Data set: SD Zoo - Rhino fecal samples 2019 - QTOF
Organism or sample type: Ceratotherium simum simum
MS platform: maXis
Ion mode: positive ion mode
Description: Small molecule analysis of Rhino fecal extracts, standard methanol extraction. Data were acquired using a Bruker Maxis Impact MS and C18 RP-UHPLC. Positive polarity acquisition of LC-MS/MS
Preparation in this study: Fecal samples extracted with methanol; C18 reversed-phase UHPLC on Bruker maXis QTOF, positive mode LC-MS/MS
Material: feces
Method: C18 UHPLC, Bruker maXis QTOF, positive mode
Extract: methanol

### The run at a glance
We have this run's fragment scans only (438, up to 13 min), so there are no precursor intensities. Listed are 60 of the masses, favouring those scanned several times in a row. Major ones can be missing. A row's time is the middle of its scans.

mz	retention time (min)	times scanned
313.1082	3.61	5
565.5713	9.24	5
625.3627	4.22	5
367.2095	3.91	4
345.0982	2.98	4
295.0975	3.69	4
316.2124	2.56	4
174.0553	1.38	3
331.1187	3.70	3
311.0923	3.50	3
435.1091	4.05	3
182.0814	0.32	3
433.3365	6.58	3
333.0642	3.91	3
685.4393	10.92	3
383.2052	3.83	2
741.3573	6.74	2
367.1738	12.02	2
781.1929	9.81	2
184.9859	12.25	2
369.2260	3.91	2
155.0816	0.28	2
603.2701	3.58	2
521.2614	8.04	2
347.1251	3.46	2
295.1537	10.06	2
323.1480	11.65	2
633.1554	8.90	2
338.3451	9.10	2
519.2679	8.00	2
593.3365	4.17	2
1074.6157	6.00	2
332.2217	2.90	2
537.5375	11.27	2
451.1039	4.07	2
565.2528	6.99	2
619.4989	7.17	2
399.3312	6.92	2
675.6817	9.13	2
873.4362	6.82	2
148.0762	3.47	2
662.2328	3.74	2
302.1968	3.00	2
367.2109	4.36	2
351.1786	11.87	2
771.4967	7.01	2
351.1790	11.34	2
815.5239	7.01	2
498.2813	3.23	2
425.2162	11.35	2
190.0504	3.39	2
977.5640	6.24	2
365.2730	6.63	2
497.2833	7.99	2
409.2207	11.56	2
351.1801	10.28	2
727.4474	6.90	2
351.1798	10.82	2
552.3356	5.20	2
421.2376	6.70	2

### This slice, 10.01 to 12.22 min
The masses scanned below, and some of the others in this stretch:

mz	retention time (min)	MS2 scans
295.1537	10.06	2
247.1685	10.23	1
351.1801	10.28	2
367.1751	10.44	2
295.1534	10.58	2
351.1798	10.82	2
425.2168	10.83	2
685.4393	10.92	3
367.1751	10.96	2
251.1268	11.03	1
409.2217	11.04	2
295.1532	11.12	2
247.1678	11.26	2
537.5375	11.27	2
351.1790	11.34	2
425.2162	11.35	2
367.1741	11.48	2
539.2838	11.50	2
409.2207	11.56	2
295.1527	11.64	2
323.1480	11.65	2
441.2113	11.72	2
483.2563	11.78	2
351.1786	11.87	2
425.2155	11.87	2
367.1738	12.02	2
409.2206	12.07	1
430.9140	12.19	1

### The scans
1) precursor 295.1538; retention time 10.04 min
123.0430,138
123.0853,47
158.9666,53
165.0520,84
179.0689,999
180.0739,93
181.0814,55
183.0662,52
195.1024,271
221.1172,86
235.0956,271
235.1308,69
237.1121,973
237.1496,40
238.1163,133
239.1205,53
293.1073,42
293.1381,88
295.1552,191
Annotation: Ion formula probably C14H24NaO5+.
Fragment ions: m/z 165.0520 C7H10NaO3+; m/z 179.0689 C8H12NaO3+; m/z 183.0662 C9H11O4+; m/z 235.0956 C11H16NaO4+; m/z 235.1308 C12H20NaO3+; m/z 295.1552 C14H24NaO5+ (precursor)
Structure candidates for C14H24O5 [M+Na]+, most likely first: 0.16 1,2-bis[(4S)-2,2-dimethyl-1,3-dioxolan-4-yl]but-3-en-2-ol, C=CC(O)(CC1COC(C)(C)O1)C1COC(C)(C)O1; 0.84 other

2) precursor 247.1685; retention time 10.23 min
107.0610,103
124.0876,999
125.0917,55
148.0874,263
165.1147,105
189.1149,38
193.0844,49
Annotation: Ion formula probably C12H19N6+.
Fragment ions: m/z 107.0610 C6H7N2+; m/z 124.0876 C6H10N3+; m/z 148.0874 C8H10N3+; m/z 165.1147 C8H13N4+

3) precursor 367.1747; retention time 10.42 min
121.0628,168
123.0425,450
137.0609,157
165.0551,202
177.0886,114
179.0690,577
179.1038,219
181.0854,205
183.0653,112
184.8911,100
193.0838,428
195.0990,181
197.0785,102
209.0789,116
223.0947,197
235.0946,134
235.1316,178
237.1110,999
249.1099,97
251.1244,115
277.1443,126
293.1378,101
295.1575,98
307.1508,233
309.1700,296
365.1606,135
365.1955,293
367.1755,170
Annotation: Ion C17H28NaO7+, likely [M+Na]+ of C17H28O7; structure open. This scan alone may not settle the call.
Fragment ions: m/z 121.0628 C6H10NaO+; m/z 123.0425 C5H8NaO2+; m/z 137.0609 C8H9O2+; m/z 165.0551 C9H9O3+; m/z 177.0886 C9H14NaO2+; m/z 179.1038 C9H16NaO2+; m/z 193.0838 C9H14NaO3+; m/z 195.0990 C9H16NaO3+; m/z 197.0785 C8H14NaO4+; m/z 209.0789 C9H14NaO4+; m/z 223.0947 C10H16NaO4+; m/z 235.0946 C11H16NaO4+; m/z 235.1316 C12H20NaO3+; m/z 249.1099 C12H18NaO4+; m/z 251.1244 C12H20NaO4+; m/z 295.1575 C16H23O5+; m/z 307.1508 C15H24NaO5+; m/z 367.1755 C17H28NaO7+ (precursor)

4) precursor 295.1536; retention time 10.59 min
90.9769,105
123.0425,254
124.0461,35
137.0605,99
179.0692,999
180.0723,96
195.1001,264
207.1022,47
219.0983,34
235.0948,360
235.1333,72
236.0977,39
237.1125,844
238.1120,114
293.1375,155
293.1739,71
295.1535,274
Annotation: Ion formula probably C14H24NaO5+.
Fragment ions: m/z 123.0425 C5H8NaO2+; m/z 137.0605 C8H9O2+; m/z 179.0692 C8H12NaO3+; m/z 195.1001 C9H16NaO3+; m/z 235.0948 C11H16NaO4+; m/z 295.1535 C14H24NaO5+ (precursor)
Structure candidates for C14H24O5 [M+Na]+, most likely first: 0.16 1,2-bis[(4S)-2,2-dimethyl-1,3-dioxolan-4-yl]but-3-en-2-ol, C=CC(O)(CC1COC(C)(C)O1)C1COC(C)(C)O1; 0.84 other

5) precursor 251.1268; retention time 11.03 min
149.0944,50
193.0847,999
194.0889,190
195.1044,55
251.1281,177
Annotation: Ion C12H20NaO4+, likely [M+Na]+ of C12H20O4; structure open.
Fragment ions: m/z 149.0944 C8H14NaO+; m/z 195.1044 C11H15O3+; m/z 251.1281 C12H20NaO4+ (precursor)

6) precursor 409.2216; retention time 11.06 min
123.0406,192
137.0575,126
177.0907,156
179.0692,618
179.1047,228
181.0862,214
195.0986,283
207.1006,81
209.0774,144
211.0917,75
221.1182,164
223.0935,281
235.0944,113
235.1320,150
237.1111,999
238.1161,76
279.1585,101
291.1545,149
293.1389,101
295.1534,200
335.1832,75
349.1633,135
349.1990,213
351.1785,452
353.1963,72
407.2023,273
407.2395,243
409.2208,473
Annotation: [M+H]+ of C23H28N4O3; best candidate, uncertain: CN(c1ccc(C=CCC(NC(=O)C2CCCCC2)C(=O)O)cc1)c1ncccn1. This scan alone may not settle the call.
Fragment ions: m/z 177.0907 C11H13O2+; m/z 181.0862 C10H13O3+; m/z 221.1182 C13H17O3+; m/z 235.1320 C14H19O3+; m/z 293.1389 C17H17N4O+; m/z 295.1534 C17H19N4O+; m/z 353.1963 C20H25N4O2+; m/z 409.2208 C23H29N4O3+ (precursor)
Structure candidates for C23H28N4O3 [M+H]+, most likely first: 0.55 CN(c1ccc(C=CCC(NC(=O)C2CCCCC2)C(=O)O)cc1)c1ncccn1; 0.45 other

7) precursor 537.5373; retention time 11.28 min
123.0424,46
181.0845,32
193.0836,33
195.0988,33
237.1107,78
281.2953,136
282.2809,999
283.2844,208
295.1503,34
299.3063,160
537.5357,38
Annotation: Tentatively N-[2-(hexadecanoylamino)ethyl]hexadecanamide, CCCCCCCCCCCCCCCC(=O)NCCNC(=O)CCCCCCCCCCCCCCC or a related isomer (C34H68N2O2, [M+H]+). Class: Fatty Acyls.
Fragment ions: m/z 281.2953 C18H37N2+; m/z 282.2809 C18H36NO+; m/z 299.3063 C18H39N2O+; m/z 537.5357 C34H69N2O2+ (precursor)

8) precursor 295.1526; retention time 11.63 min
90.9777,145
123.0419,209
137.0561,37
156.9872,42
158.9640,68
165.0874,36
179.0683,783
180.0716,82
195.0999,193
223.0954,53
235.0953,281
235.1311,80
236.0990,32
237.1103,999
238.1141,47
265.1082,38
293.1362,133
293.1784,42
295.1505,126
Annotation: Ion formula probably C14H24NaO5+.
Fragment ions: m/z 90.9777 C3NaO2+; m/z 123.0419 C5H8NaO2+; m/z 179.0683 C8H12NaO3+; m/z 195.0999 C9H16NaO3+; m/z 235.0953 C11H16NaO4+; m/z 235.1311 C12H20NaO3+; m/z 237.1103 C11H18NaO4+; m/z 295.1505 C14H24NaO5+ (precursor)
Structure candidates for C14H24O5 [M+Na]+, most likely first: 0.16 1,2-bis[(4S)-2,2-dimethyl-1,3-dioxolan-4-yl]but-3-en-2-ol, C=CC(O)(CC1COC(C)(C)O1)C1COC(C)(C)O1; 0.84 other

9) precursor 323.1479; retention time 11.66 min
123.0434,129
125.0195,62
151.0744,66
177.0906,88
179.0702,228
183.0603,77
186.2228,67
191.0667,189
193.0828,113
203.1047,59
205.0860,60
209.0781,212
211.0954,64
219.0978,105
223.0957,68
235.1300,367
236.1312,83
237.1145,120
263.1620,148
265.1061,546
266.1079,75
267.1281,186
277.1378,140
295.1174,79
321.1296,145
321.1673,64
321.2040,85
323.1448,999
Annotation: Ion C15H24NaO6+, likely [M+Na]+ of C15H24O6; structure open. This scan alone may not settle the call.
Fragment ions: m/z 177.0906 C9H14NaO2+; m/z 191.0667 C9H12NaO3+; m/z 193.0828 C9H14NaO3+; m/z 203.1047 C11H16NaO2+; m/z 209.0781 C9H14NaO4+; m/z 219.0978 C11H16NaO3+; m/z 235.1300 C12H20NaO3+; m/z 237.1145 C13H17O4+; m/z 295.1174 C13H20NaO6+; m/z 323.1448 C15H24NaO6+ (precursor)

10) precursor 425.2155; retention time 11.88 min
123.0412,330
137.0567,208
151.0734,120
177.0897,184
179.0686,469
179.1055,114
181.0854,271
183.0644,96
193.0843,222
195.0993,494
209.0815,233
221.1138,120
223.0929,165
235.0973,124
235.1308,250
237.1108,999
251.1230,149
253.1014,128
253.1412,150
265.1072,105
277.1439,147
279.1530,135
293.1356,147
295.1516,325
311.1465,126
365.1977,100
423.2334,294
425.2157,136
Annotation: Ion C20H34NaO8+, likely [M+Na]+ of C20H34O8; structure open.
Fragment ions: m/z 123.0412 C5H8NaO2+; m/z 137.0567 C6H10NaO2+; m/z 151.0734 C7H12NaO2+; m/z 177.0897 C9H14NaO2+; m/z 179.0686 C8H12NaO3+; m/z 193.0843 C9H14NaO3+; m/z 195.0993 C9H16NaO3+; m/z 221.1138 C11H18NaO3+; m/z 223.0929 C10H16NaO4+; m/z 235.0973 C11H16NaO4+; m/z 235.1308 C12H20NaO3+; m/z 253.1412 C12H22NaO4+; m/z 265.1072 C12H18NaO5+; m/z 277.1439 C14H22NaO4+; m/z 293.1356 C14H22NaO5+; m/z 295.1516 C14H24NaO5+; m/z 311.1465 C14H24NaO6+; m/z 425.2157 C20H34NaO8+ (precursor)

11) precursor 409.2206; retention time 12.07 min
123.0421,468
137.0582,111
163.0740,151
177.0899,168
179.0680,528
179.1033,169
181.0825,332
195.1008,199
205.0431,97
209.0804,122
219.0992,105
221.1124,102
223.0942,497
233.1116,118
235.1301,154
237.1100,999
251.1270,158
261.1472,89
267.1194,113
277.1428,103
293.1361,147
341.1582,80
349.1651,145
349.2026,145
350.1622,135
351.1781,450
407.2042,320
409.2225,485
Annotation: Ion C20H34NaO7+, likely [M+Na]+ of C20H34O7; structure open. This scan alone may not settle the call.
Fragment ions: m/z 123.0421 C5H8NaO2+; m/z 137.0582 C6H10NaO2+; m/z 163.0740 C8H12NaO2+; m/z 179.0680 C8H12NaO3+; m/z 179.1033 C9H16NaO2+; m/z 181.0825 C8H14NaO3+; m/z 219.0992 C11H16NaO3+; m/z 223.0942 C10H16NaO4+; m/z 235.1301 C12H20NaO3+; m/z 237.1100 C11H18NaO4+; m/z 261.1472 C14H22NaO3+; m/z 267.1194 C12H20NaO5+; m/z 277.1428 C14H22NaO4+; m/z 293.1361 C14H22NaO5+; m/z 341.1582 C15H26NaO7+; m/z 349.1651 C17H26NaO6+; m/z 409.2225 C20H34NaO7+ (precursor)

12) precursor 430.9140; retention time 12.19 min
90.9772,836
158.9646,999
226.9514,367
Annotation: Likely salt cluster ion.

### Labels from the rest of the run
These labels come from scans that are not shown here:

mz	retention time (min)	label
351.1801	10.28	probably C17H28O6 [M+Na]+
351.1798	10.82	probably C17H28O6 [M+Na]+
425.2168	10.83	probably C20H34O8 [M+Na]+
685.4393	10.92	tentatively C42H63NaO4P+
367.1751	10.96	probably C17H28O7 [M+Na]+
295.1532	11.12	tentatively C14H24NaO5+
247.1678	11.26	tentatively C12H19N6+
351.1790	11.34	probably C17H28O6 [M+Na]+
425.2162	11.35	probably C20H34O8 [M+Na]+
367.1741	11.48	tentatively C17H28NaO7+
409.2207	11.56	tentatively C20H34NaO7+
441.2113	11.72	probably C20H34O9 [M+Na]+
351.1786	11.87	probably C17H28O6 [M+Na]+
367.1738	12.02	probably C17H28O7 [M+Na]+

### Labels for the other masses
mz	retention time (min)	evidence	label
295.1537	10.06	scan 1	tentatively C14H24NaO5+
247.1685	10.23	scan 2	tentatively C12H19N6+
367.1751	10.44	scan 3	probably C17H28O7 [M+Na]+
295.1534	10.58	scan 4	tentatively C14H24NaO5+
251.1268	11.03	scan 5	probably C12H20O4 [M+Na]+
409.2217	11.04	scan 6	tentatively CN(c1ccc(C=CCC(NC(=O)C2CCCCC2)C(=O)O)cc1)c1ncccn1, C23H28N4O3 [M+H]+
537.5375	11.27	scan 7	tentatively N-[2-(hexadecanoylamino)ethyl]hexadecanamide or an isomer, C34H68N2O2 [M+H]+, usually a lab contaminant
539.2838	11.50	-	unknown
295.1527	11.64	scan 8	tentatively C14H24NaO5+
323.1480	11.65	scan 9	probably C15H24O6 [M+Na]+
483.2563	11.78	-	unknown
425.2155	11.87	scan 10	probably C20H34O8 [M+Na]+
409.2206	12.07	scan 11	probably C20H34O7 [M+Na]+
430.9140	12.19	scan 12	probably a salt cluster ion